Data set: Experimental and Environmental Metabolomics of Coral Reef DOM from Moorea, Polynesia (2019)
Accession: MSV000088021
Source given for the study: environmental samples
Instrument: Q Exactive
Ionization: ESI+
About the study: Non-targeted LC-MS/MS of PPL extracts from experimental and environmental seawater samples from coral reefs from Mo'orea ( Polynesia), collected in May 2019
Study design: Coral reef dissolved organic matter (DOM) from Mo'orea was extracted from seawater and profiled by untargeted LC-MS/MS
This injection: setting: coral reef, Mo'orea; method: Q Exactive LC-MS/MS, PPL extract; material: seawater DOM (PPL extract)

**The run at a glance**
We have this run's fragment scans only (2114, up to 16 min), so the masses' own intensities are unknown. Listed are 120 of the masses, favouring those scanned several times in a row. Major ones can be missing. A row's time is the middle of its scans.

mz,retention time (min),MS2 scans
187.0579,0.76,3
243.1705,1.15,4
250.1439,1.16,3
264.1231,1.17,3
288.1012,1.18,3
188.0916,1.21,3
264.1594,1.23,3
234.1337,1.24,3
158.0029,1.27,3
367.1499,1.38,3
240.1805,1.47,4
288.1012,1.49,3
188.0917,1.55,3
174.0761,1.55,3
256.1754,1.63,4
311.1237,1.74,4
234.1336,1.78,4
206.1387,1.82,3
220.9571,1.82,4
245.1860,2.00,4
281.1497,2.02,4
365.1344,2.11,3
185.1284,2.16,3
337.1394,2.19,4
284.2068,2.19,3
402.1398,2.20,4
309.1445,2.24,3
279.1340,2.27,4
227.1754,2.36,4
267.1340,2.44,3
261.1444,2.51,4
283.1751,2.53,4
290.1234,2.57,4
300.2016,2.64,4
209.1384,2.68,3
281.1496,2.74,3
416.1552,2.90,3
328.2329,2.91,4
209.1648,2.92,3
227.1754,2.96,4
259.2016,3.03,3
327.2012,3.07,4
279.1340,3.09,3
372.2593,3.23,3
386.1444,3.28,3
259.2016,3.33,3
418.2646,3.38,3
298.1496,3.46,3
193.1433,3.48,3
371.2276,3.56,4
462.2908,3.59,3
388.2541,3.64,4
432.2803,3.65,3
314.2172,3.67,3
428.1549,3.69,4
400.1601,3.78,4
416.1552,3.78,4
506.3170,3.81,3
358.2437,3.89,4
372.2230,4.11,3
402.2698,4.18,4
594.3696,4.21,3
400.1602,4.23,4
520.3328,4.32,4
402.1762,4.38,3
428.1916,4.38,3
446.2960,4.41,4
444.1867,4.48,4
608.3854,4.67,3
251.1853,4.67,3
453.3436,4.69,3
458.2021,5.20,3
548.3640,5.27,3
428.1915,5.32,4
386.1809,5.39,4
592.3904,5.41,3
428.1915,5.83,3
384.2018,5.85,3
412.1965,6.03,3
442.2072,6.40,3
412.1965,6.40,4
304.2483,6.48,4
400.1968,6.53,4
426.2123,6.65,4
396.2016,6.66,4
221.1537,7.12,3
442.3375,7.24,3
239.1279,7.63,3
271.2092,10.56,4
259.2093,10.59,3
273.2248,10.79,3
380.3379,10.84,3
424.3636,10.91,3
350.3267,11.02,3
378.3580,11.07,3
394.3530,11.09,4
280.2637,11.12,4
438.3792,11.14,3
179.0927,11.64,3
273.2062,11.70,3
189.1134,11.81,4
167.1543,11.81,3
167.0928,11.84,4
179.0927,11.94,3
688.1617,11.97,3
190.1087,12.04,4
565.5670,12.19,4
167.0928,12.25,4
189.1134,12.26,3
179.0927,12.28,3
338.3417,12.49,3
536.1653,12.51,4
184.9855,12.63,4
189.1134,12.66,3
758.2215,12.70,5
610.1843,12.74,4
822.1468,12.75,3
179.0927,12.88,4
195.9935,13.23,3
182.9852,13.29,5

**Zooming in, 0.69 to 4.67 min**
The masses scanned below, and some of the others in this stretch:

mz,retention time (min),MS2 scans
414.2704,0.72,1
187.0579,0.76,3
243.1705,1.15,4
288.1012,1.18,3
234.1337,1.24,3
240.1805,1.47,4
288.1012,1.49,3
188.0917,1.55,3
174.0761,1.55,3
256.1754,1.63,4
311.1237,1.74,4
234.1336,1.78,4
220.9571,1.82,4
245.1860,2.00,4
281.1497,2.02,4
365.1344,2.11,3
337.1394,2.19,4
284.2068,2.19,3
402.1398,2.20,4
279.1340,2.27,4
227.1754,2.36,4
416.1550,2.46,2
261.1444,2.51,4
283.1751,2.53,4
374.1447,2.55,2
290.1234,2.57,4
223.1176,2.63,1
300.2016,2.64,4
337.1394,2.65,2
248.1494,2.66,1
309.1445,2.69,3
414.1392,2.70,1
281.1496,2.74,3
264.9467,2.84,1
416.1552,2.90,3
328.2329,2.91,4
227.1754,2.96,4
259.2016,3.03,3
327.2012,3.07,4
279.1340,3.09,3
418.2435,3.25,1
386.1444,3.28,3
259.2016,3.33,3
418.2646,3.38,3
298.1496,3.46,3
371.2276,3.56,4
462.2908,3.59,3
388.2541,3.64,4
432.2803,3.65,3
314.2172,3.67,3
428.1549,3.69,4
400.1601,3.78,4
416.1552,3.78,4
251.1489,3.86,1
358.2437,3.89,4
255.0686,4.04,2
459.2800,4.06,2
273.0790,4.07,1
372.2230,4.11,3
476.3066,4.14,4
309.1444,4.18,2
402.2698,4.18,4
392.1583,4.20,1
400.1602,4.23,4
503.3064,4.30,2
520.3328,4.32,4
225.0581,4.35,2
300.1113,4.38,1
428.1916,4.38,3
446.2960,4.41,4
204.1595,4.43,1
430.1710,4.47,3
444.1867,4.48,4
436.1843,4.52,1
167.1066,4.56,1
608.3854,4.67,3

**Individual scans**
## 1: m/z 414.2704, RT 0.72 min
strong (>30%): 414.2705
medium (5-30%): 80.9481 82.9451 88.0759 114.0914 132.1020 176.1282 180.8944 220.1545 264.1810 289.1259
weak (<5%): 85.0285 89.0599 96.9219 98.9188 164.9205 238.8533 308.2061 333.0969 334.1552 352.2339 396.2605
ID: Ion C18H40NO9+, likely [M+H]+ of C18H39NO9; structure open.
Fragment ions:
  m/z 85.0285 C4H5O2+
  m/z 88.0759 C4H10NO+
  m/z 89.0599 C4H9O2+
  m/z 114.0914 C6H12NO+
  m/z 132.1020 C6H14NO2+
  m/z 176.1282 C8H18NO3+
  m/z 220.1545 C10H22NO4+ loss of C8H18O5
  m/z 264.1810 C12H26NO5+ loss of C6H14O4
  m/z 308.2061 C14H30NO6+ loss of C4H10O3
  m/z 352.2339 C16H34NO7+ loss of C2H6O2
  m/z 396.2605 C18H38NO8+ loss of H2O
  m/z 414.2705 C18H40NO9+ (precursor)

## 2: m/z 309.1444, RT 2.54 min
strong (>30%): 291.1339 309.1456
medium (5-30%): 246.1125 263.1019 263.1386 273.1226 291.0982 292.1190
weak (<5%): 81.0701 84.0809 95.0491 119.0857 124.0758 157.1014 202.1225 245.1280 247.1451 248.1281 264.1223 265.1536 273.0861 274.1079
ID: Ion formula C15H21N2O5+; adduct and structure open.
Fragment ions:
  m/z 81.0701 C6H9+
  m/z 84.0809 C5H10N+
  m/z 95.0491 C6H7O+
  m/z 119.0857 C9H11+ loss of C6H10N2O5
  m/z 124.0758 C7H10NO+ loss of C8H11NO4
  m/z 157.1014 C12H13+ loss of C3H8N2O5
  m/z 202.1225 C13H16NO+ loss of C2H5NO4
  m/z 245.1280 C14H17N2O2+ loss of CH2O2 + H2O
  m/z 246.1125 C14H16NO3+ loss of CH5NO2
  m/z 247.1451 C14H19N2O2+ loss of CH2O3
  m/z 248.1281 C14H18NO3+ loss of CH3NO2
  m/z 263.1019 C13H15N2O4+ loss of C2H6O
  m/z 263.1386 C14H19N2O3+ loss of CH2O2
  m/z 264.1223 C14H18NO4+ loss of CH3NO
  m/z 273.1226 C15H17N2O3+ loss of 2 H2O
  m/z 274.1079 C15H16NO4+ loss of H2O + NH3
  m/z 291.1339 C15H19N2O4+ loss of H2O
  m/z 292.1190 C15H18NO5+ loss of NH3
  m/z 309.1456 C15H21N2O5+ (precursor)

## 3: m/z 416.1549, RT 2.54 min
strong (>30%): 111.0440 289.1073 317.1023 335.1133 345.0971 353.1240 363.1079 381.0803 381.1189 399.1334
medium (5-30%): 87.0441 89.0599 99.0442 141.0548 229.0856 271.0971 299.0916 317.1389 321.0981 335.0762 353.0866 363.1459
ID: Ion C18H26NO10+, likely [M+NH4]+ of C18H22O10; structure open.
Fragment ions:
  m/z 87.0441 C4H7O2+
  m/z 89.0599 C4H9O2+
  m/z 99.0442 C5H7O2+
  m/z 111.0440 C6H7O2+
  m/z 141.0548 C7H9O3+
  m/z 271.0971 C16H15O4+
  m/z 289.1073 C16H17O5+
  m/z 299.0916 C17H15O5+
  m/z 317.1023 C17H17O6+
  m/z 321.0981 C16H17O7+
  m/z 335.0762 C16H15O8+
  m/z 335.1133 C17H19O7+
  m/z 345.0971 C18H17O7+
  m/z 353.0866 C16H17O9+
  m/z 353.1240 C17H21O8+ loss of CH5NO2
  m/z 363.1079 C18H19O8+ loss of 2 H2O + NH3
  m/z 381.1189 C18H21O9+ loss of H2O + NH3

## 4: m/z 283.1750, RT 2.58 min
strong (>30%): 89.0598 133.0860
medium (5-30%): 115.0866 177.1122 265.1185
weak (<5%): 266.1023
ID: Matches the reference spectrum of Hexaethylene glycol. Formula C12H26O7, ion [M+H]+, structure OCCOCCOCCOCCOCCOCCO.
Fragment ions:
  m/z 89.0598 C4H9O2+ from *CCOCCO
  m/z 133.0860 C6H13O3+ from *CCOCCOCCO
  m/z 177.1122 C8H17O4+ from *CCOCCOCCOCCO

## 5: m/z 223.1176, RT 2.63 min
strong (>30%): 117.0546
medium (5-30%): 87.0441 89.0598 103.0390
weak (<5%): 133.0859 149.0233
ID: Ion C9H19O6+, likely [M+H]+ of C9H18O6; structure open.
Fragment ions:
  m/z 87.0441 C4H7O2+ loss of C5H12O4
  m/z 89.0598 C4H9O2+ loss of C5H10O4
  m/z 103.0390 C4H7O3+ loss of C5H12O3
  m/z 117.0546 C5H9O3+ loss of C4H10O3
  m/z 133.0859 C6H13O3+ loss of C3H6O3

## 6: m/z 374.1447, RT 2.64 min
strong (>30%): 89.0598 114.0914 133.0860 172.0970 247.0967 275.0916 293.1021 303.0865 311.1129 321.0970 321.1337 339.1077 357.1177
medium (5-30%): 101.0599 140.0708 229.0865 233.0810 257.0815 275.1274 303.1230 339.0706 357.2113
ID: Ion formula C16H24NO9+; adduct and structure open.
Fragment ions:
  m/z 89.0598 C4H9O2+
  m/z 101.0599 C5H9O2+
  m/z 133.0860 C6H13O3+
  m/z 172.0970 C8H14NO3+
  m/z 229.0865 C14H13O3+
  m/z 233.0810 C13H13O4+
  m/z 247.0967 C14H15O4+
  m/z 257.0815 C15H13O4+
  m/z 275.0916 C15H15O5+
  m/z 293.1021 C15H17O6+
  m/z 303.0865 C16H15O6+
  m/z 311.1129 C15H19O7+ loss of CH5NO2
  m/z 321.0970 C16H17O7+ loss of 2 H2O + NH3
  m/z 339.1077 C16H19O8+ loss of H2O + NH3
  m/z 357.1177 C16H21O9+ loss of NH3

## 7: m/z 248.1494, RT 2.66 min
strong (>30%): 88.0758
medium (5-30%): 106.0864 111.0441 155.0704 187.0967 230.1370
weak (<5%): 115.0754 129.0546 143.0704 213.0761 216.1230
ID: Ion C11H22NO5+, likely [M+H]+ of C11H21NO5; structure open.
Fragment ions:
  m/z 88.0758 C4H10NO+ loss of C7H12O4
  m/z 106.0864 C4H12NO2+ loss of C7H10O3
  m/z 111.0441 C6H7O2+
  m/z 115.0754 C6H11O2+ loss of C5H11NO3
  m/z 155.0704 C8H11O3+
  m/z 187.0967 C9H15O4+ loss of C2H7NO
Structure candidates for C11H21NO5 [M+H]+, most likely first:
  7-[bis(2-hydroxyethyl)amino]-7-oxoheptanoic acid, O=C(O)CCCCCC(=O)N(CCO)CCO: 8%
  O=C(O)CCCCCC(=O)OCCNCCO (in silico): 6%
  none of these: 86%

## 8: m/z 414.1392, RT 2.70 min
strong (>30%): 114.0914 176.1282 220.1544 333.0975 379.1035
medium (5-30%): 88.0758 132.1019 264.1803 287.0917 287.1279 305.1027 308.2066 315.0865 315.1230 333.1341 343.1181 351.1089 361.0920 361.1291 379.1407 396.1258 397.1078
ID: Ion formula C18H24NO10+; adduct and structure open.
Fragment ions:
  m/z 176.1282 C8H18NO3+
  m/z 287.0917 C16H15O5+
  m/z 287.1279 C17H19O4+ loss of CH5NO6
  m/z 305.1027 C16H17O6+ loss of C2H7NO4
  m/z 315.0865 C17H15O6+
  m/z 333.0975 C17H17O7+
  m/z 351.1089 C17H19O8+ loss of CH5NO2
  m/z 361.0920 C18H17O8+ loss of 2 H2O + NH3
  m/z 379.1035 C18H19O9+ loss of H2O + NH3

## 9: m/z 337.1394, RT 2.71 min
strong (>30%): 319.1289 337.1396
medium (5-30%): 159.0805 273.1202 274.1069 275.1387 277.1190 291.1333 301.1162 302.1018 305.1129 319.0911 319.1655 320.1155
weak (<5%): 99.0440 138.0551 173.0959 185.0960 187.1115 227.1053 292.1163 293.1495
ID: Ion C16H21N2O6+, likely [M+H]+ of C16H20N2O6; structure open.
Fragment ions:
  m/z 99.0440 C5H7O2+
  m/z 138.0551 C7H8NO2+ loss of C9H13NO4
  m/z 159.0805 C11H11O+ loss of C5H10N2O5
  m/z 173.0959 C12H13O+ loss of C4H8N2O5
  m/z 185.0960 C13H13O+ loss of C3H8N2O5
  m/z 187.1115 C13H15O+ loss of C3H6N2O5
  m/z 273.1202 C12H19NO6+•
  m/z 274.1069 C15H16NO4+ loss of CH5NO2
  m/z 275.1387 C15H19N2O3+ loss of CH2O3
  m/z 277.1190 C14H17N2O4+ loss of C2H4O2
  m/z 291.1333 C15H19N2O4+ loss of CH2O2
  m/z 293.1495 C15H21N2O4+ loss of CO2
  m/z 302.1018 C16H16NO5+ loss of H2O + NH3
  m/z 305.1129 C15H17N2O5+ loss of CH4O
  m/z 319.1289 C16H19N2O5+ loss of H2O
  m/z 337.1396 C16H21N2O6+ (precursor)

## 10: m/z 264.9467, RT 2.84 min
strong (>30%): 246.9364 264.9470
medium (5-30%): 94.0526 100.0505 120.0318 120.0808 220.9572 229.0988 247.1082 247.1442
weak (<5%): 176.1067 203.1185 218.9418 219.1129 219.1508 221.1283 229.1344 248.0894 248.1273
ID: Precursor loses H2O to 246.9364, CO2 to 220.9572.

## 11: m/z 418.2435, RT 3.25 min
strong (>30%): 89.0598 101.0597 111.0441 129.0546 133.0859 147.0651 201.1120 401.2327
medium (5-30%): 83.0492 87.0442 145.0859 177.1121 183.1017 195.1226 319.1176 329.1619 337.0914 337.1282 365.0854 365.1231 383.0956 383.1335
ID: Best ion formula, uncertain: C20H36NO8+.
Fragment ions:
  m/z 83.0492 C5H7O+
  m/z 87.0442 C4H7O2+
  m/z 89.0598 C4H9O2+
  m/z 101.0597 C5H9O2+
  m/z 111.0441 C6H7O2+
  m/z 129.0546 C6H9O3+
  m/z 133.0859 C6H13O3+
  m/z 145.0859 C7H13O3+
  m/z 147.0651 C6H11O4+
  m/z 177.1121 C8H17O4+
  m/z 183.1017 C10H15O3+
  m/z 195.1226 C8H19O5+
  m/z 201.1120 C10H17O4+

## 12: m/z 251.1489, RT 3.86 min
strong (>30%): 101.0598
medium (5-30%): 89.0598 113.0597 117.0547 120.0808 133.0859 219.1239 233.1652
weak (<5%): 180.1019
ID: Ion C11H23O6+, likely [M+H]+ of C11H22O6; structure open.
Fragment ions:
  m/z 89.0598 C4H9O2+ loss of C7H14O4
  m/z 101.0598 C5H9O2+ loss of C6H14O4
  m/z 113.0597 C6H9O2+
  m/z 117.0547 C5H9O3+ loss of C6H14O3
  m/z 133.0859 C6H13O3+ loss of C5H10O3

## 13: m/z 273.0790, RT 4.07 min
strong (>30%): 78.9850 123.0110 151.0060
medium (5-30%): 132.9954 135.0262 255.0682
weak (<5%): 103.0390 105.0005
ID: Ion C12H17O5S+, likely [M+H]+ of C12H16O5S; structure open.
Fragment ions:
  m/z 78.9850 CH3O2S+ loss of C11H14O3
  m/z 103.0390 C4H7O3+ loss of C8H10O2S
  m/z 105.0005 C3H5O2S+ loss of C9H12O3
  m/z 123.0110 C3H7O3S+ loss of C9H10O2
  m/z 132.9954 C4H5O3S+ loss of C8H12O2
  m/z 135.0262 C8H7S+ loss of C4H10O5
  m/z 151.0060 C4H7O4S+ loss of C8H10O
  m/z 255.0682 C12H15O4S+ loss of H2O

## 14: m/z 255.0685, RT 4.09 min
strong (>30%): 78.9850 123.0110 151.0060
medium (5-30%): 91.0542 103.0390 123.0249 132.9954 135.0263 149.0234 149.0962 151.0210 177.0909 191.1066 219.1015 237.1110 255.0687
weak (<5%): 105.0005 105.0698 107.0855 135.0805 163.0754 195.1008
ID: Elutes with scan 13, and together they fit one molecule, C12H16O5S, as [M+H]+ there and [M+H-H2O]+ here. So this ion is probably C12H15O4S+.
Fragment ions:
  m/z 78.9850 CH3O2S+ loss of C11H12O2
  m/z 91.0542 C7H7+ loss of C5H8O4S
  m/z 103.0390 C4H7O3+ loss of C8H8OS
  m/z 105.0005 C3H5O2S+ loss of C9H10O2
  m/z 105.0698 C8H9+ loss of C4H6O4S
  m/z 107.0855 C8H11+ loss of C4H4O4S
  m/z 123.0110 C3H7O3S+ loss of C9H8O
  m/z 132.9954 C4H5O3S+ loss of C8H10O
  m/z 135.0263 C8H7S+ loss of C4H8O4
  m/z 135.0805 C9H11O+ loss of C3H4O3S
  m/z 149.0234 C8H5O3+ loss of C4H10OS
  m/z 149.0962 C10H13O+ loss of C2H2O3S
  m/z 151.0060 C4H7O4S+ loss of C8H8
  m/z 151.0210 C8H7OS+ loss of C4H8O3
  m/z 163.0754 C10H11O2+ loss of C2H4O2S
  m/z 177.0909 C11H13O2+ loss of CH2O2S
  m/z 191.1066 C12H15O2+ loss of O2S
  m/z 195.1008 C11H15O3+ loss of COS
  m/z 255.0687 C12H15O4S+ (precursor)

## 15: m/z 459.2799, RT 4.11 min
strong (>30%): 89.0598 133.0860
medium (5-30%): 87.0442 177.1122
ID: decaethylene glycol, OCCOCCOCCOCCOCCOCCOCCOCCOCCOCCO; C20H42O11, [M+H]+. No standard was run.
Fragment ions:
  m/z 87.0442 C4H7O2+
  m/z 89.0598 C4H9O2+ from *CCOCCO
  m/z 133.0860 C6H13O3+ from *CCOCCOCCO
  m/z 177.1122 C8H17O4+ from *CCOCCOCCOCCO
Structure candidates for C20H42O11 [M+H]+, most likely first:
  decaethylene glycol, OCCOCCOCCOCCOCCOCCOCCOCCOCCOCCO: 92%
  none of these: 8%

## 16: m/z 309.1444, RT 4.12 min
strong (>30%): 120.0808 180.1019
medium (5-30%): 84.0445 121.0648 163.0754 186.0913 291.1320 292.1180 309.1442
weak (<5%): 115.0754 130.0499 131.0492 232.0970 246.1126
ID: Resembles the [M+H]+ spectrum of Glutamylphenylalanine (NC(CCC(=O)NC(Cc1ccccc1)C(=O)O)C(=O)O, m/z 295.1288); the precursor differs by +CH2. Likely C15H20N2O5, observed as [M+H]+. The link is tentative.
Fragment ions:
  m/z 84.0445 C4H6NO+
  m/z 120.0808 C8H10N+ loss of C7H11NO5
  m/z 121.0648 C8H9O+ loss of C7H12N2O4
  m/z 130.0499 C5H8NO3+ loss of C10H13NO2
  m/z 131.0492 C9H7O+ loss of C6H14N2O4
  m/z 163.0754 C10H11O2+ loss of C5H10N2O3
  m/z 180.1019 C10H14NO2+ loss of C5H7NO3
  m/z 186.0913 C12H12NO+ loss of C3H9NO4
  m/z 232.0970 C13H14NO3+ loss of C2H7NO2
  m/z 246.1126 C14H16NO3+ loss of CH5NO2
  m/z 292.1180 C15H18NO5+ loss of NH3
  m/z 309.1442 C15H21N2O5+ (precursor)

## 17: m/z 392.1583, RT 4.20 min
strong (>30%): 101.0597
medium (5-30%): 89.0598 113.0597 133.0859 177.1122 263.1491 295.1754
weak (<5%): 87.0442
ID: Best ion formula, uncertain: C20H23N3NaO4+. Another ion of the same compound would help confirm this.
Fragment ions:
  m/z 87.0442 C4H7O2+
  m/z 101.0597 C5H9O2+
  m/z 113.0597 C6H9O2+

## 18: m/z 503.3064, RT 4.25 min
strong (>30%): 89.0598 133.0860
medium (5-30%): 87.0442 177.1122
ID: Neutral formula C22H46O12 ([M+H]+); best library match undecaethylene glycol, SMILES OCCOCCOCCOCCOCCOCCOCCOCCOCCOCCOCCO.
Fragment ions:
  m/z 87.0442 C4H7O2+
  m/z 89.0598 C4H9O2+ from *CCOCCO
  m/z 133.0860 C6H13O3+ from *CCOCCOCCO
  m/z 177.1122 C8H17O4+ from *CCOCCOCCOCCO

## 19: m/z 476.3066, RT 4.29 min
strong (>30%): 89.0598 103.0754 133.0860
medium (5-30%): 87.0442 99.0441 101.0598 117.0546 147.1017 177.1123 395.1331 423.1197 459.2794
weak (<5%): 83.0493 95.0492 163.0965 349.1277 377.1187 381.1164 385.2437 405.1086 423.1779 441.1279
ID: Elutes with scan 15, and together they fit one molecule, C20H42O11, as [M+H]+ there and [M+NH4]+ here. Tentatively decaethylene glycol, OCCOCCOCCOCCOCCOCCOCCOCCOCCOCCO or a related isomer (C20H42O11, [M+NH4]+).
Fragment ions:
  m/z 83.0493 C5H7O+
  m/z 87.0442 C4H7O2+
  m/z 89.0598 C4H9O2+
  m/z 95.0492 C6H7O+
  m/z 99.0441 C5H7O2+
  m/z 101.0598 C5H9O2+
  m/z 103.0754 C5H11O2+
  m/z 117.0546 C5H9O3+
  m/z 133.0860 C6H13O3+
  m/z 147.1017 C7H15O3+
  m/z 177.1123 C8H17O4+
  m/z 385.2437 C17H37O9+ loss of C3H9NO2
  m/z 459.2794 C20H43O11+ loss of NH3
Structure candidates for C20H42O11 [M+NH4]+, most likely first:
  decaethylene glycol, OCCOCCOCCOCCOCCOCCOCCOCCOCCOCCO: 32%
  COCCOCCOCCOCCOCCOCCOCCOCCOCC(O)CO (in silico): 7%
  COC(COCCOCCOCCOCCOCCOCCOCCOCCO)OC: 4%
  none of these: 57%

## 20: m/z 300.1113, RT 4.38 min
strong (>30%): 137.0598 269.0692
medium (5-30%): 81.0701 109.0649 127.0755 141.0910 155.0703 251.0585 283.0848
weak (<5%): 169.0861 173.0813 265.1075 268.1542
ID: Level 4: C10H22NO7S+.
Fragment ions:
  m/z 81.0701 C6H9+
  m/z 109.0649 C7H9O+
  m/z 127.0755 C7H11O2+
  m/z 137.0598 C8H9O2+
  m/z 141.0910 C8H13O2+
  m/z 155.0703 C8H11O3+
  m/z 251.0585 C9H15O6S+
  m/z 269.0692 C9H17O7S+ loss of CH5N
  m/z 283.0848 C10H19O7S+ loss of NH3

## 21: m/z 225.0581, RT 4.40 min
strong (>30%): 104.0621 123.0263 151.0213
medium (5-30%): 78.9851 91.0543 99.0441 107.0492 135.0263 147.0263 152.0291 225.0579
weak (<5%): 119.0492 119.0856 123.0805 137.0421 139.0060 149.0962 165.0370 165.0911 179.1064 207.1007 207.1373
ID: Ion formula C11H13O3S+; adduct and structure open.
Fragment ions:
  m/z 78.9851 CH3O2S+ loss of C10H10O
  m/z 91.0543 C7H7+ loss of C4H6O3S
  m/z 99.0441 C5H7O2+ loss of C6H6OS
  m/z 104.0621 C8H8+•
  m/z 107.0492 C7H7O+ loss of C4H6O2S
  m/z 119.0856 C9H11+ loss of C2H2O3S
  m/z 123.0263 C7H7S+ loss of C4H6O3
  m/z 135.0263 C8H7S+ loss of C3H6O3
  m/z 137.0421 C8H9S+ loss of C3H4O3
  m/z 147.0263 C9H7S+ loss of C2H6O3
  m/z 149.0962 C10H13O+ loss of CO2S
  m/z 151.0213 C8H7OS+ loss of C3H6O2
  m/z 152.0291 C8H8OS+•
  m/z 225.0579 C11H13O3S+ (precursor)

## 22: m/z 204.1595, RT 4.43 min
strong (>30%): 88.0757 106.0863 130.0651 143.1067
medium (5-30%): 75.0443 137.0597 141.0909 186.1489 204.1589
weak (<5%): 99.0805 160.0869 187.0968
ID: Ion C10H22NO3+, likely [M+H]+ of C10H21NO3; structure open. Likely class: Fatty Acyls.
Fragment ions:
  m/z 75.0443 C3H7O2+ loss of C7H15NO
  m/z 88.0757 C4H10NO+ loss of C6H12O2
  m/z 99.0805 C6H11O+ loss of C4H11NO2
  m/z 106.0863 C4H12NO2+ loss of C6H10O
  m/z 141.0909 C8H13O2+
  m/z 143.1067 C8H15O2+ loss of C2H7NO
  m/z 186.1489 C10H20NO2+ loss of H2O
  m/z 204.1589 C10H22NO3+ (precursor)
Structure candidates for C10H21NO3 [M+H]+, most likely first:
  N,N-bis(2-hydroxyethyl)hexanamide, CCCCCC(=O)N(CCO)CCO: 51%
  none of these: 49%

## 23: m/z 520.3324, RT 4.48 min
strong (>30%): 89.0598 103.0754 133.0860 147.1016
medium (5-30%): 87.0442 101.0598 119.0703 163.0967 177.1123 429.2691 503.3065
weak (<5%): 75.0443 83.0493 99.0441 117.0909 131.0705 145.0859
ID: This mass peaks at the same time as that of scan 18, and together they fit one molecule, C22H46O12, as [M+H]+ there and [M+NH4]+ here. The ion is then C22H50NO12+.
Fragment ions:
  m/z 87.0442 C4H7O2+
  m/z 89.0598 C4H9O2+
  m/z 99.0441 C5H7O2+
  m/z 101.0598 C5H9O2+
  m/z 103.0754 C5H11O2+
  m/z 119.0703 C5H11O3+
  m/z 133.0860 C6H13O3+
  m/z 145.0859 C7H13O3+
  m/z 147.1016 C7H15O3+
  m/z 163.0967 C7H15O4+
  m/z 177.1123 C8H17O4+
  m/z 429.2691 C19H41O10+ loss of C3H9NO2
  m/z 503.3065 C22H47O12+ loss of NH3

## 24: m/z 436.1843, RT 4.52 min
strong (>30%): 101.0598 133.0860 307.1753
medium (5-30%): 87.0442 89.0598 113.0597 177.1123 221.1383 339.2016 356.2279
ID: Ranked ion formulas (unconfirmed): C17H31N3O8P+, score 0.16. By mass alone: 133.0860 C6H13O3+, 113.0597 C6H9O2+, 101.0598 C5H9O2+, 89.0598 C4H9O2+, 87.0442 C4H7O2+. Possible markers: 133.0860 (polyethylene glycol unit), 89.0598 (polyethylene glycol unit).

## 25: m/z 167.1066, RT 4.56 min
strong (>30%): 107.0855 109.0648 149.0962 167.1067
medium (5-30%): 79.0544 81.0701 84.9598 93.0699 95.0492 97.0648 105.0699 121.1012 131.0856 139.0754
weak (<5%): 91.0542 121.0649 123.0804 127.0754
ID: Ion formula C10H15O2+; adduct and structure open.
Fragment ions:
  m/z 79.0544 C6H7+ loss of C4H8O2
  m/z 81.0701 C6H9+ loss of C4H6O2
  m/z 93.0699 C7H9+ loss of C3H6O2
  m/z 95.0492 C6H7O+ loss of C4H8O
  m/z 97.0648 C6H9O+ loss of C4H6O
  m/z 105.0699 C8H9+ loss of C2H6O2
  m/z 107.0855 C8H11+ loss of C2H4O2
  m/z 109.0648 C7H9O+ loss of C3H6O
  m/z 121.1012 C9H13+ loss of CH2O2
  m/z 127.0754 C7H11O2+ loss of C3H4
  m/z 131.0856 C10H11+ loss of 2 H2O
  m/z 139.0754 C8H11O2+ loss of C2H4
  m/z 149.0962 C10H13O+ loss of H2O
  m/z 167.1067 C10H15O2+ (precursor)

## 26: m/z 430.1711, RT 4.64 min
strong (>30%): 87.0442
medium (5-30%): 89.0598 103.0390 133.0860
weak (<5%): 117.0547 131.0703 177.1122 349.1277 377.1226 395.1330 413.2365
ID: Ion C19H28NO10+, likely [M+NH4]+ of C19H24O10; structure open.
Fragment ions:
  m/z 87.0442 C4H7O2+
  m/z 89.0598 C4H9O2+
  m/z 103.0390 C4H7O3+
  m/z 133.0860 C6H13O3+
  m/z 395.1330 C19H23O9+ loss of H2O + NH3

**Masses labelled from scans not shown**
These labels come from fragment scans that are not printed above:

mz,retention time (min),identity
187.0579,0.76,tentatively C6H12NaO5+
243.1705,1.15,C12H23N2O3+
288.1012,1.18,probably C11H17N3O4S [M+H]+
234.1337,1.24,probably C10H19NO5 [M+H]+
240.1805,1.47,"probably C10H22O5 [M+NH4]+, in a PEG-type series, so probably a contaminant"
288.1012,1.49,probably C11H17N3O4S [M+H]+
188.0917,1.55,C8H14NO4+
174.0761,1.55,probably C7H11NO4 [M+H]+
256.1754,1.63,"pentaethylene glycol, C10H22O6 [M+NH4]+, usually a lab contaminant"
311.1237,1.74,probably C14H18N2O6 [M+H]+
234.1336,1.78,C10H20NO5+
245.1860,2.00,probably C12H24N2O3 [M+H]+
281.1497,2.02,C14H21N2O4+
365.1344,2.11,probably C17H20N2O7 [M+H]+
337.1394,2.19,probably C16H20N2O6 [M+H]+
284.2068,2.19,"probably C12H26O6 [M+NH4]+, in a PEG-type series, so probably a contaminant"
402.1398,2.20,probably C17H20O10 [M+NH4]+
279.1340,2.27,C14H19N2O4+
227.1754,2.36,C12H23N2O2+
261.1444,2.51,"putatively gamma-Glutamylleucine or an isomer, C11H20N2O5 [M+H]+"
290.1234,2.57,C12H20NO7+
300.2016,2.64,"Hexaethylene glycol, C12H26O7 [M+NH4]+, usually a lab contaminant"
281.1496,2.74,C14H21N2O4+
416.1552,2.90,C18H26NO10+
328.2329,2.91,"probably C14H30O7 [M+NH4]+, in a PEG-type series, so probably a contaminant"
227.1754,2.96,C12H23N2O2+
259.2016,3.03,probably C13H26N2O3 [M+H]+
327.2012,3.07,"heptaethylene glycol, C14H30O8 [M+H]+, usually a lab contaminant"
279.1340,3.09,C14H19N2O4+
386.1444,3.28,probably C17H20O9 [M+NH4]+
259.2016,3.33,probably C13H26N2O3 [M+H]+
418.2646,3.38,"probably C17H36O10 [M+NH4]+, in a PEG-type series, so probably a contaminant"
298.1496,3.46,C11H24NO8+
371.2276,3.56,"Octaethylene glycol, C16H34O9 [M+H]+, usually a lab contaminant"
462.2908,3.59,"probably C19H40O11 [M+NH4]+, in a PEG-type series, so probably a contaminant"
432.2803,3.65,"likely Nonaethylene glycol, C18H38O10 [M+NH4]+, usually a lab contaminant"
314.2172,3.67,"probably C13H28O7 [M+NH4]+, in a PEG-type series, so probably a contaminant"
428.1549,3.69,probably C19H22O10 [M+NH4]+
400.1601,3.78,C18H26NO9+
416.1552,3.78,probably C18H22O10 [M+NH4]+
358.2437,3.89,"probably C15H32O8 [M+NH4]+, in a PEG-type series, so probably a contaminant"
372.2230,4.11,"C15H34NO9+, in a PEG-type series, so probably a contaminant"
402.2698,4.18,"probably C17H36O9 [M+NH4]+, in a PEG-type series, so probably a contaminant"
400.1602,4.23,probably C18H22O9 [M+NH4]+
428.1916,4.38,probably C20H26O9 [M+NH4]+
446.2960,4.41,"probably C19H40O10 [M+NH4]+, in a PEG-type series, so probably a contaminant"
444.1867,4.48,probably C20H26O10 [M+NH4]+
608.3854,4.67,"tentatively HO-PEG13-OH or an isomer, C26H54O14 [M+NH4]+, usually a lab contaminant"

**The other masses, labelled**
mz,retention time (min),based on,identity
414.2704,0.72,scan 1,probably C18H39NO9 [M+H]+
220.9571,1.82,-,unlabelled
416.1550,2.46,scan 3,probably C18H22O10 [M+NH4]+
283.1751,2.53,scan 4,"putatively Hexaethylene glycol, C12H26O7 [M+H]+, usually a lab contaminant"
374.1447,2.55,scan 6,C16H24NO9+
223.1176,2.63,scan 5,probably C9H18O6 [M+H]+
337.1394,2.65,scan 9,probably C16H20N2O6 [M+H]+
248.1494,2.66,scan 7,probably C11H21NO5 [M+H]+
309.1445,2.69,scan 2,C15H21N2O5+
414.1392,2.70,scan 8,C18H24NO10+
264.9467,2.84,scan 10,unlabelled
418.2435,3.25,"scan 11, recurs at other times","tentatively C20H36NO8+ (perhaps background, or a peak's tail)"
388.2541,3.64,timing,"probably [M+NH4]+ of the molecule that gives 371.2276 (Octaethylene glycol), usually a lab contaminant"
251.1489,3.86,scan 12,probably C11H22O6 [M+H]+
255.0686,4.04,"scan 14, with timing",probably [M+H-H2O]+ of the molecule that gives 273.0790 (C12H16O5S)
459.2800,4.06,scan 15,"decaethylene glycol, C20H42O11 [M+H]+, usually a lab contaminant"
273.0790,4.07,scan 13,probably C12H16O5S [M+H]+
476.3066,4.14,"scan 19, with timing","probably [M+NH4]+ of the molecule that gives 459.2800 (decaethylene glycol), usually a lab contaminant"
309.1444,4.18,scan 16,probably C15H20N2O5 [M+H]+
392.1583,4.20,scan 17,tentatively C20H23N3NaO4+
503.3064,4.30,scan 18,"putatively undecaethylene glycol, C22H46O12 [M+H]+, usually a lab contaminant"
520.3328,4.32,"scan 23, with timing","probably [M+NH4]+ of the molecule that gives 503.3064 (putatively undecaethylene glycol), usually a lab contaminant"
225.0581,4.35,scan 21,C11H13O3S+
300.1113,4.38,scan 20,C10H22NO7S+
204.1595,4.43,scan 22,probably C10H21NO3 [M+H]+
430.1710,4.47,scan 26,probably C19H24O10 [M+NH4]+
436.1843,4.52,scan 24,unlabelled
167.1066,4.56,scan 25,C10H15O2+

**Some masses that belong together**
- At 3.56 min, 2 masses probably come from one molecule, Octaethylene glycol (C16H34O9), usually a lab contaminant: 371.2276 [M+H]+ and 388.2541 [M+NH4]+.
- At 4.06 min, 2 masses probably come from one molecule, decaethylene glycol (C20H42O11), usually a lab contaminant: 459.2800 [M+H]+ and 476.3066 [M+NH4]+.
- At 4.07 min, 2 masses probably come from one molecule, C12H16O5S: 273.0790 [M+H]+ and 255.0686 [M+H-H2O]+.
- At 4.30 min, 2 masses probably come from one molecule, putatively undecaethylene glycol (C22H46O12), usually a lab contaminant: 503.3064 [M+H]+ and 520.3328 [M+NH4]+.